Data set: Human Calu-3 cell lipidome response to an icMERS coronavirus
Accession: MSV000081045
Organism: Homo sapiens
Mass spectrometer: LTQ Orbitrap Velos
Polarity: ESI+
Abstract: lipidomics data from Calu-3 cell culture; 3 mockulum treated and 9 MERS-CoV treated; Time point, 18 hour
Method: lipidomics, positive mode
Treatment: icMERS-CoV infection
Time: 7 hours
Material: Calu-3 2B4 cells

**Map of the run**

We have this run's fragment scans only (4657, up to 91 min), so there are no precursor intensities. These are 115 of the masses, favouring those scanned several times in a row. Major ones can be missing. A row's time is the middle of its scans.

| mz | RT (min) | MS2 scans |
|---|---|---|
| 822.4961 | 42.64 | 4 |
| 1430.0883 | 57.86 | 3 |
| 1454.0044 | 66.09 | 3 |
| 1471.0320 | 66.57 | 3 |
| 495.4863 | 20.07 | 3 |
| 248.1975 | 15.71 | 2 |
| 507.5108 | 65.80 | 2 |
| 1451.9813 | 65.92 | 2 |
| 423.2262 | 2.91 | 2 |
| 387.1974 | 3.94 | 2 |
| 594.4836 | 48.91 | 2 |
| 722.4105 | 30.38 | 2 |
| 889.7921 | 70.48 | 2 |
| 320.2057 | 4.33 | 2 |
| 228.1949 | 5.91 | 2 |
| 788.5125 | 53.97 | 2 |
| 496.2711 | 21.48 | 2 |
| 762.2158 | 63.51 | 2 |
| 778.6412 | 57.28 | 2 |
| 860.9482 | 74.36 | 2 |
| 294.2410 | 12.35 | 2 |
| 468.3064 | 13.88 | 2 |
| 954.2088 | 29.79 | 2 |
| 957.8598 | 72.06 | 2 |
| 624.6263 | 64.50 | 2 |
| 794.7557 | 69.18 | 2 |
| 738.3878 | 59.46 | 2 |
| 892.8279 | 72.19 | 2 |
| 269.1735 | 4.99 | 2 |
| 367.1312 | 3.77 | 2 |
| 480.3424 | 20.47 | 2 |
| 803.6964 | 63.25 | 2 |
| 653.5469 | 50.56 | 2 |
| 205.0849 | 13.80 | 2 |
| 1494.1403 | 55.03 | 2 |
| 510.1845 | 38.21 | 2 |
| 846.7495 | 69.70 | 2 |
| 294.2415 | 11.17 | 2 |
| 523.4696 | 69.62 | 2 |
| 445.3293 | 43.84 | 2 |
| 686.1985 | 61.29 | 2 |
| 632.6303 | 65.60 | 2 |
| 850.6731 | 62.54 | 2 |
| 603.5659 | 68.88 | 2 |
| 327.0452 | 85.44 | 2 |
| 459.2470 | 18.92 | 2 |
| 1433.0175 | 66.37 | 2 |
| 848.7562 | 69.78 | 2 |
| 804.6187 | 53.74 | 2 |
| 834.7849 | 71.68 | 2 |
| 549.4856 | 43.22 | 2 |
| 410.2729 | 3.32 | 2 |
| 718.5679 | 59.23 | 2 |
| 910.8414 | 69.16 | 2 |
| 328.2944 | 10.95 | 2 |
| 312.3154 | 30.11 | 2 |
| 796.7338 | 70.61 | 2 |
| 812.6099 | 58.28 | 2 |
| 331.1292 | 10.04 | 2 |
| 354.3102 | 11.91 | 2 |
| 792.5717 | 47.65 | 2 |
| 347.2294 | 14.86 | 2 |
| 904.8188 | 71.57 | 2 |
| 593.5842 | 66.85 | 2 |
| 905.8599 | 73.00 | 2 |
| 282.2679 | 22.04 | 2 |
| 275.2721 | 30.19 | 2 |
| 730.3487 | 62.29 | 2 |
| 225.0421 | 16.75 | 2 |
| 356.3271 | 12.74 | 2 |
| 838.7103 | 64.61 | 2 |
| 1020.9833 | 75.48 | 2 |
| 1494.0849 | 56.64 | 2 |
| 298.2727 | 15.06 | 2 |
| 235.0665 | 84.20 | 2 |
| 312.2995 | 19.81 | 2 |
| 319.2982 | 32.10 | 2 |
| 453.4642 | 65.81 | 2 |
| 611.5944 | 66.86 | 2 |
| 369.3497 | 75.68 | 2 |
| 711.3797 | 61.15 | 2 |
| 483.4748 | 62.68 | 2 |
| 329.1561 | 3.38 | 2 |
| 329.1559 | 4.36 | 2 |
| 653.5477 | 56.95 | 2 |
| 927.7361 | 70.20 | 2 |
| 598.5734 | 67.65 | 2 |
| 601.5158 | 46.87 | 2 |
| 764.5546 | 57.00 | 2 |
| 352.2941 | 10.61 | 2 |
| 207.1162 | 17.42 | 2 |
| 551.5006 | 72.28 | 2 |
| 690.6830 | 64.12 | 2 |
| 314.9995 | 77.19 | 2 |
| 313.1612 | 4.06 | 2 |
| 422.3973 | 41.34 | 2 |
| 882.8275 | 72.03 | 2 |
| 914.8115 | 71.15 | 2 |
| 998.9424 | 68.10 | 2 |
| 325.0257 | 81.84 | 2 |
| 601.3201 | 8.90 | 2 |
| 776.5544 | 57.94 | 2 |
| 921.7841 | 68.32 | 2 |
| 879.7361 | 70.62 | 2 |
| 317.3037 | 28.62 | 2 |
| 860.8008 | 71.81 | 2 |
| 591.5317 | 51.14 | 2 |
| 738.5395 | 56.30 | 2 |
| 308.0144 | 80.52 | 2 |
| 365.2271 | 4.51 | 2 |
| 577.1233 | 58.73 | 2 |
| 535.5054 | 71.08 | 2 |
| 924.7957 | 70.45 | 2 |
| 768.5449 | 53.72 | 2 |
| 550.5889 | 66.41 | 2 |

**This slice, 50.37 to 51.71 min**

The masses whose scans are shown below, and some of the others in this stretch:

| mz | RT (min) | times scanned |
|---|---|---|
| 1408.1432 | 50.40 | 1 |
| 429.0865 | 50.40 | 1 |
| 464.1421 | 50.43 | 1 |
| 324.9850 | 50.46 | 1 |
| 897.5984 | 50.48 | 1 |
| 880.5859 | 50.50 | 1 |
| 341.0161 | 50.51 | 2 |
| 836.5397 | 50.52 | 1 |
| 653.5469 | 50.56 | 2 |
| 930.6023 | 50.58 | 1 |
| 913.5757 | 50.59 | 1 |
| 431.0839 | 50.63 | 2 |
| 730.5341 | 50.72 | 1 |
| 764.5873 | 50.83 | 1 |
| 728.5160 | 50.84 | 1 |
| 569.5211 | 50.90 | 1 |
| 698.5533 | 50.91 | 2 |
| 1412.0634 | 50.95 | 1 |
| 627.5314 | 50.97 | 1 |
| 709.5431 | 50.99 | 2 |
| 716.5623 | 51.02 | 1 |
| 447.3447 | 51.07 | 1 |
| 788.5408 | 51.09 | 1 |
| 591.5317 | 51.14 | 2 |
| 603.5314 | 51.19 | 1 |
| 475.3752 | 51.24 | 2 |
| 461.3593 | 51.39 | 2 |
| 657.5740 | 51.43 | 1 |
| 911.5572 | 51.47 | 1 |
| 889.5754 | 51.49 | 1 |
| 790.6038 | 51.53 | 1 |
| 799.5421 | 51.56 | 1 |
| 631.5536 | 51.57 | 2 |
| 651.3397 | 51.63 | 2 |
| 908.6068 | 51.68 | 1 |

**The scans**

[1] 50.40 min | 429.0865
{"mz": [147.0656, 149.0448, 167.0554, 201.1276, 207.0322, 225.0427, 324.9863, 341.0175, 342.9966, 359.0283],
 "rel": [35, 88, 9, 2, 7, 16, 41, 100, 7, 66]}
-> Reads as siloxane background ion. Confidence 0.95.

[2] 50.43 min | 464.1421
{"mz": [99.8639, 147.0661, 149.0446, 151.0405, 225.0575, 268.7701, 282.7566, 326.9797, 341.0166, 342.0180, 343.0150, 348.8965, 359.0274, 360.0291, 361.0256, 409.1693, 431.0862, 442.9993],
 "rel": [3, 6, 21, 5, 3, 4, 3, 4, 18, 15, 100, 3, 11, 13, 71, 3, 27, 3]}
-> Fragments with one fitting formula: 149.0446 C5H9O5+, 147.0661 C7H7N4+.

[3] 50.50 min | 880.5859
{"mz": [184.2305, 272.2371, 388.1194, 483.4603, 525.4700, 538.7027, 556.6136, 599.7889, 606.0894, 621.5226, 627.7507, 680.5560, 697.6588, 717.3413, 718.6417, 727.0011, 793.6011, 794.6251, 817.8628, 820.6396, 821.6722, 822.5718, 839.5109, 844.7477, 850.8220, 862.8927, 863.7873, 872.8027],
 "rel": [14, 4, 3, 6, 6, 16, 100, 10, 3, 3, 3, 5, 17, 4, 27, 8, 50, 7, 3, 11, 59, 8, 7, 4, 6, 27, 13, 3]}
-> Tentative composition C45H87NO13P+. This scan alone may not settle the call.

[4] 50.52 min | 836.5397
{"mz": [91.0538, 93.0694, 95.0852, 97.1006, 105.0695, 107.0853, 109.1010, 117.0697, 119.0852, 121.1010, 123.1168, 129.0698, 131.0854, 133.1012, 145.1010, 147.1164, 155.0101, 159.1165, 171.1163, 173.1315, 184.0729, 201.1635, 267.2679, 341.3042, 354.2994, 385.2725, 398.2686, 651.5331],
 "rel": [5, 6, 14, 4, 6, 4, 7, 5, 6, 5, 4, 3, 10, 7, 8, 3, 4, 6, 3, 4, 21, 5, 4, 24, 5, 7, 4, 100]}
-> PS 40:6, C46H78NO10P, [M+H]+; phosphatidylserine by its class-specific fragments. Only the total of carbons and double bonds is known.
Peak assignments: 91.0538 = C7H7+; 93.0694 = C7H9+; 95.0852 = C7H11+; 97.1006 = C7H13+; 105.0695 = C8H9+; 107.0853 = C8H11+; 109.1010 = C8H13+; 117.0697 = C9H9+; 119.0852 = C9H11+; 121.1010 = C9H13+; 123.1168 = C9H15+; 131.0854 = C10H11+; 133.1012 = C10H13+; 145.1010 = C11H13+; 159.1165 = C12H15+; 173.1315 = C13H17+; 201.1635 = C15H21+; 267.2679 = C18H35O+; 341.3042 = C21H41O3+; 354.2994 = C21H40NO3+; 398.2686 = C25H36NO3+

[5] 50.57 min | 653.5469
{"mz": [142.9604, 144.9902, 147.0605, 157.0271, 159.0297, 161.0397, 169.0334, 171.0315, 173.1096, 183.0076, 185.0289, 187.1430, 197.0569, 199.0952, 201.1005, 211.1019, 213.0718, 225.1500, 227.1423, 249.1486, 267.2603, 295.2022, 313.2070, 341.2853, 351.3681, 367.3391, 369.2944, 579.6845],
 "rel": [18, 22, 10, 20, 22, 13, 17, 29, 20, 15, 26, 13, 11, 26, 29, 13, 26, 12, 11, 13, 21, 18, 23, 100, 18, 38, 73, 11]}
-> Composition C43H73O4+; not identified further. This scan alone may not settle the call. Some main peaks are unassigned, so the spectrum may be mixed.

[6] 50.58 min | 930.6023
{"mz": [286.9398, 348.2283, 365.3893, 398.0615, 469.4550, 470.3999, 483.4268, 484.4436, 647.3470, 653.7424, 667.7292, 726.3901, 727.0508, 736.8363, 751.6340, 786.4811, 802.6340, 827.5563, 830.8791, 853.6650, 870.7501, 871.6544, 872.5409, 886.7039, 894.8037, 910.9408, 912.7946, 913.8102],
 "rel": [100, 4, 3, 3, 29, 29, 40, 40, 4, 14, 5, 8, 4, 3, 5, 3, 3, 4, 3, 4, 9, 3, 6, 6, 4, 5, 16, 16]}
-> Tentative composition C49H89NO13P+.

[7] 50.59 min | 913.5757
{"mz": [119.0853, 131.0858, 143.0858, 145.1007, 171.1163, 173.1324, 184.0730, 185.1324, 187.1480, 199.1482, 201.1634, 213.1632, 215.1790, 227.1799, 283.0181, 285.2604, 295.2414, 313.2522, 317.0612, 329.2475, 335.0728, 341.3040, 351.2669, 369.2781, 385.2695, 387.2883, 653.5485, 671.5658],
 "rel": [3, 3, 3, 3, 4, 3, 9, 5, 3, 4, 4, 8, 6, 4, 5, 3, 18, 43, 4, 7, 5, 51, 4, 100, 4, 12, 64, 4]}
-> Likely formula C49H85O13P ([M+H]+, ion C49H86O13P+). Confidence 0.99. Likely class: Glycerophospholipids.
Peak assignments: 171.1163 = C13H15+; 185.1324 = C14H17+; 199.1482 = C15H19+; 201.1634 = C15H21+; 213.1632 = C16H21+; 215.1790 = C16H23+; 227.1799 = C17H23+; 295.2414 = C22H31+; 313.2522 = C22H33O+; 329.2475 = C22H33O2+; 335.0728 = C9H20O11P+; 341.3040 = C21H41O3+; 369.2781 = C25H37O2+; 387.2883 = C25H39O3+

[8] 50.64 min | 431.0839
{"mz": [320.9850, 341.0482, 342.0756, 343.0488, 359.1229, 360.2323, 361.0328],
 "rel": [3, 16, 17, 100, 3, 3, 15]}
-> Tentative formulas, best first: C15H19N4O9S+ 0.18.

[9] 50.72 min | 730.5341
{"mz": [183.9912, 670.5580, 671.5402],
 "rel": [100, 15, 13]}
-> Tentative composition C40H77NO8P+. Confidence 0.86. Likely class: Glycerophospholipids.
Peak assignments: 183.9912 = C7H5O4P+•

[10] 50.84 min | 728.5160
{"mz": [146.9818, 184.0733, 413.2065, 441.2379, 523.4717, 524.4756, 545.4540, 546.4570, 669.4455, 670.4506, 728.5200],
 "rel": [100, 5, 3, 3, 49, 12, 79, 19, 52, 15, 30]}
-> Likely formula C38H76NO8P ([M+Na]+, ion C38H76NNaO8P+). Confidence 0.89.
Peak assignments: 146.9818 = C2H5NaO4P+; 523.4717 = C33H63O4+; 669.4455 = C35H67NaO8P+ (loss of C3H9N); 728.5200 = C38H76NNaO8P+ (precursor)

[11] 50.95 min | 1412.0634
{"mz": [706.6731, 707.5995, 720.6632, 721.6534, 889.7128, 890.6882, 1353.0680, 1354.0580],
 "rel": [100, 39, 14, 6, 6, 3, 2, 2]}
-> Tentative composition C76H153N2O16P2+. This ion alone may not settle the call. Some main peaks are unassigned, so the spectrum may be mixed.

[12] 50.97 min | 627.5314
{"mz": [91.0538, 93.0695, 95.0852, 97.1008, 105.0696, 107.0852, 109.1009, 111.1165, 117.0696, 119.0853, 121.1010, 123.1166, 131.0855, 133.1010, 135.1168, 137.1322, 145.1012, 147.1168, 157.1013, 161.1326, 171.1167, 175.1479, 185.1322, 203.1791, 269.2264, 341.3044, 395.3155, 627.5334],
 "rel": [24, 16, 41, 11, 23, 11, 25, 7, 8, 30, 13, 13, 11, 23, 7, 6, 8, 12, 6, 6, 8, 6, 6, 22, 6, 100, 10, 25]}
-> Tentative composition C41H71O4+.
Peak assignments: 91.0538 = C7H7+; 93.0695 = C7H9+; 95.0852 = C7H11+; 97.1008 = C7H13+; 105.0696 = C8H9+; 107.0852 = C8H11+; 109.1009 = C8H13+; 111.1165 = C8H15+; 117.0696 = C9H9+; 119.0853 = C9H11+; 121.1010 = C9H13+; 123.1166 = C9H15+; 131.0855 = C10H11+; 133.1010 = C10H13+; 135.1168 = C10H15+; 137.1322 = C10H17+; 145.1012 = C11H13+; 147.1168 = C11H15+; 157.1013 = C12H13+; 161.1326 = C12H17+; 171.1167 = C13H15+; 175.1479 = C13H19+; 185.1322 = C14H17+; 203.1791 = C15H23+; 269.2264 = C20H29+; 341.3044 = C21H41O3+; 395.3155 = C24H43O4+; 627.5334 = C41H71O4+ (precursor)

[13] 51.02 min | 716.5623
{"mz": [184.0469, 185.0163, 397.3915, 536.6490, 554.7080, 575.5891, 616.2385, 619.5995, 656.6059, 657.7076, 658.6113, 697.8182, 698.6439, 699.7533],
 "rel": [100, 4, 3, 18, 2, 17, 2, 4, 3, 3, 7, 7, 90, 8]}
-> Tentative composition C40H78NO9+. This scan alone may not settle the call.

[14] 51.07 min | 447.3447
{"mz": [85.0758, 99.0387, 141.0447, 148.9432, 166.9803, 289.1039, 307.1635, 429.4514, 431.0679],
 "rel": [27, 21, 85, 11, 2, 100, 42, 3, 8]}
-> Tentative composition C28H47O4+. This scan alone may not settle the call. Some main peaks are unassigned, so the spectrum may be mixed.

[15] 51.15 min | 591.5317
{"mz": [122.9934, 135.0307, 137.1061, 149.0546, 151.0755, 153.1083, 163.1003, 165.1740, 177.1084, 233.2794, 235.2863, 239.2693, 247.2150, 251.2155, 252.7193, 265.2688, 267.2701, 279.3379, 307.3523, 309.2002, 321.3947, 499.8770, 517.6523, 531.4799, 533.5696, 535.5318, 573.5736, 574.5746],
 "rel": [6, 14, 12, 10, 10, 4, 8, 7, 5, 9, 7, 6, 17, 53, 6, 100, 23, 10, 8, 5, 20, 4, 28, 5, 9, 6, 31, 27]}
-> Tentative composition C38H71O4+. This scan alone may not settle the call.

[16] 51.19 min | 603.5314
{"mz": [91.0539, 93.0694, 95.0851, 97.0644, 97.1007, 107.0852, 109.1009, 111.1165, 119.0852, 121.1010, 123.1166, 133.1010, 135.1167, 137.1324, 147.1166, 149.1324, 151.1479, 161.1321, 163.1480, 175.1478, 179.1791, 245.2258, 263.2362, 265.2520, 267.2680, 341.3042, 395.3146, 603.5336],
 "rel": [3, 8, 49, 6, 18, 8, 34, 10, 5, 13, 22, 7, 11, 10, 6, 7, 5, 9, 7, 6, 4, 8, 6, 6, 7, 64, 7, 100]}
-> Likely formula C39H72O5 ([M+H-H2O]+, ion C39H71O4+). Confidence 0.89. Likely class: Glycerolipids.
Peak assignments: 91.0539 = C7H7+; 93.0694 = C7H9+; 95.0851 = C7H11+; 97.0644 = C6H9O+; 97.1007 = C7H13+; 107.0852 = C8H11+; 109.1009 = C8H13+; 111.1165 = C8H15+; 119.0852 = C9H11+; 121.1010 = C9H13+; 123.1166 = C9H15+; 133.1010 = C10H13+; 135.1167 = C10H15+; 137.1324 = C10H17+; 147.1166 = C11H15+; 149.1324 = C11H17+; 151.1479 = C11H19+; 161.1321 = C12H17+; 163.1480 = C12H19+; 175.1478 = C13H19+; 179.1791 = C13H23+; 245.2258 = C18H29+; 263.2362 = C18H31O+; 265.2520 = C18H33O+; 267.2680 = C18H35O+; 341.3042 = C21H41O3+; 395.3146 = C24H43O4+; 603.5336 = C39H71O4+ (precursor)

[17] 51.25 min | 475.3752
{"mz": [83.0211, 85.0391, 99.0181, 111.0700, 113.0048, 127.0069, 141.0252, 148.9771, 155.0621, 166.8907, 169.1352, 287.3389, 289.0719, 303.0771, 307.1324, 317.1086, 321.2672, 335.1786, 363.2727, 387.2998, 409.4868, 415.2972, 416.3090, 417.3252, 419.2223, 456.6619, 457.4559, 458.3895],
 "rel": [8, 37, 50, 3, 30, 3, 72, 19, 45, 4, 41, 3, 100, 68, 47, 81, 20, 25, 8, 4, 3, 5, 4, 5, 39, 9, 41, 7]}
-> Composition C30H51O4+; not identified further. This scan alone may not settle the call. Some main peaks are unassigned, so the spectrum may be mixed.

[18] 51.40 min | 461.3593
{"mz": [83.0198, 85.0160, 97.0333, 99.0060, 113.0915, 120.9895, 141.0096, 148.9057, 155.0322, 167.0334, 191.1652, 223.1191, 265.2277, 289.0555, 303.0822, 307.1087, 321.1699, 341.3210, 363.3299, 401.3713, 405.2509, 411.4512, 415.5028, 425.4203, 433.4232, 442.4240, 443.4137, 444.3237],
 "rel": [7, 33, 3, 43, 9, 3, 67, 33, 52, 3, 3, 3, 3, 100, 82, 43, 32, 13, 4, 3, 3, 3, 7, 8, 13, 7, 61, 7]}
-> Composition C29H49O4+; not identified further. This scan alone may not settle the call. Some main peaks are unassigned, so the spectrum may be mixed.

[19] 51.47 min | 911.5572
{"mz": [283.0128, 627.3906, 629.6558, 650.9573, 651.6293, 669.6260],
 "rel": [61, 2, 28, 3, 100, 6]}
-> Likely formula C47H85O13P ([M+Na]+, ion C47H85NaO13P+). This scan alone may not settle the call. Confidence 0.75.
Peak assignments: 651.6293 = C42H83O4+

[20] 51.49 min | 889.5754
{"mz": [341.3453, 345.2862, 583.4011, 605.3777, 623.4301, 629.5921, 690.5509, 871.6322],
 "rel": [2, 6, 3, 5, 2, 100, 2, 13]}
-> Elutes with scan 19, and together they fit one molecule, C47H85O13P, as [M+Na]+ there and [M+H]+ here. So this ion is probably C47H86O13P+.

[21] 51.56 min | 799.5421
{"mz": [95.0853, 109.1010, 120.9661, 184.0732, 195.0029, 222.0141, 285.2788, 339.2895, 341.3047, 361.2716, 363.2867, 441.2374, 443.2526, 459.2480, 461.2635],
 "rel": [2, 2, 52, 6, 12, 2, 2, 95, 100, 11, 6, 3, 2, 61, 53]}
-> Tentative composition C42H81NaO10P+.
Peak assignments: 195.0029 = C3H9NaO6P+; 339.2895 = C21H39O3+; 341.3047 = C21H41O3+; 361.2716 = C21H38NaO3+; 363.2867 = C21H40NaO3+; 459.2480 = C21H41NaO7P+; 461.2635 = C21H43NaO7P+

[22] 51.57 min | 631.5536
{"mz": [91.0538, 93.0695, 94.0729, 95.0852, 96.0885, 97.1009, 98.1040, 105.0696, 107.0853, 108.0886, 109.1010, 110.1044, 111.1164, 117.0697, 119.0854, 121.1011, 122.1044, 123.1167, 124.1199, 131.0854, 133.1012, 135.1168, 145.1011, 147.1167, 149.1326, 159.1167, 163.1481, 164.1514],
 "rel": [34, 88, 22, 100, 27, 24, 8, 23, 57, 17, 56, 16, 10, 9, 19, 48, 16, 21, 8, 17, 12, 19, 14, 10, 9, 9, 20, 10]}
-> Tentative formulas, best first: C43H71N2O+ 0.38. Fragments with one fitting formula: 163.1481 C12H19+, 159.1167 C12H15+, 149.1326 C11H17+, 147.1167 C11H15+, 145.1011 C11H13+, 135.1168 C10H15+, 133.1012 C10H13+, 131.0854 C10H11+, 123.1167 C9H15+, 121.1011 C9H13+, 119.0854 C9H11+, 117.0697 C9H9+, 111.1164 C8H15+, 109.1010 C8H13+, 107.0853 C8H11+, 105.0696 C8H9+, 97.1009 C7H13+, 95.0852 C7H11+, 93.0695 C7H9+, 91.0538 C7H7+.

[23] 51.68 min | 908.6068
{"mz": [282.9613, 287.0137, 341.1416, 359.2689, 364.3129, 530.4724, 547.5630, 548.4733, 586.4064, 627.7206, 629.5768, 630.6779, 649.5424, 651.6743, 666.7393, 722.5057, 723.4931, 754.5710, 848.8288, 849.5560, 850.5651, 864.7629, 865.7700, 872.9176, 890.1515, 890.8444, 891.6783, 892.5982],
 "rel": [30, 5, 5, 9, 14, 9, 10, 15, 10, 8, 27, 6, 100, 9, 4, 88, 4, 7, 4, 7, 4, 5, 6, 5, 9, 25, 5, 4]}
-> Tentative composition C47H89NO13P+. The selected precursor is its M+2 isotope peak. Confidence 0.61.

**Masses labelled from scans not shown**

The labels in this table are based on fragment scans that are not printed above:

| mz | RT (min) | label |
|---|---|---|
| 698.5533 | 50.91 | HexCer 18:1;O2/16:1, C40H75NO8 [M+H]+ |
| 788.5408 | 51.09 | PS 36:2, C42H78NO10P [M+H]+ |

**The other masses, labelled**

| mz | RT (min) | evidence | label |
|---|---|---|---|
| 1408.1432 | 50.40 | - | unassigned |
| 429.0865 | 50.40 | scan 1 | probably a siloxane background ion |
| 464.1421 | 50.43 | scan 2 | unassigned |
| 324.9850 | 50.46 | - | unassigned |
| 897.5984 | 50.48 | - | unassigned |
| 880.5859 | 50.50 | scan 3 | tentatively C45H87NO13P+ |
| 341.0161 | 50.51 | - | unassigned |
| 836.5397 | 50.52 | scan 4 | PS 40:6, C46H78NO10P [M+H]+ |
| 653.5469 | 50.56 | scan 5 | probably C43H73O4+ (the spectrum may be mixed) |
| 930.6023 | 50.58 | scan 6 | tentatively C49H89NO13P+ |
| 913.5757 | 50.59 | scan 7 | probably C49H85O13P [M+H]+ |
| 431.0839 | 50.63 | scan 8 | unassigned |
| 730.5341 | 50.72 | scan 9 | tentatively C40H77NO8P+ |
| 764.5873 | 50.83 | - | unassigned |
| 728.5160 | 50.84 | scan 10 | probably C38H76NO8P [M+Na]+ |
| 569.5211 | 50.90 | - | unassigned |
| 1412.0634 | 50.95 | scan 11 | tentatively C76H153N2O16P2+ (the spectrum may be mixed) |
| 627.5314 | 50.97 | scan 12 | tentatively C41H71O4+ |
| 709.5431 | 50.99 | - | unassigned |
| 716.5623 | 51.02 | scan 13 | tentatively C40H78NO9+ |
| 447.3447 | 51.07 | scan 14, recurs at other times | tentatively C28H47O4+ (the spectrum may be mixed) (perhaps background, or a peak's tail) |
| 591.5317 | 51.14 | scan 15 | tentatively C38H71O4+ |
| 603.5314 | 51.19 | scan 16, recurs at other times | probably C39H72O5 [M+H-H2O]+ (perhaps background, or a peak's tail) |
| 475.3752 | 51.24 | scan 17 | probably C30H51O4+ (the spectrum may be mixed) |
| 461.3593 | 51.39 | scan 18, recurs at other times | probably C29H49O4+ (the spectrum may be mixed) (perhaps background, or a peak's tail) |
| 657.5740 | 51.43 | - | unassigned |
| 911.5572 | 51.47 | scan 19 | probably C47H85O13P [M+Na]+ |
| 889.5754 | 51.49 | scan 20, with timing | probably [M+H]+ of the molecule that gives 911.5572 (C47H85O13P) |
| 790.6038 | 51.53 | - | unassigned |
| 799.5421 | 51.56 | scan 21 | tentatively C42H81NaO10P+ |
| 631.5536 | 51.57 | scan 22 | unassigned |
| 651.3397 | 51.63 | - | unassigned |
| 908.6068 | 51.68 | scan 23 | perhaps an isotope peak of C47H89NO13P+ |

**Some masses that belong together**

- At 51.47 min, 2 masses probably come from one molecule, C47H85O13P: 911.5572 [M+Na]+ and 889.5754 [M+H]+.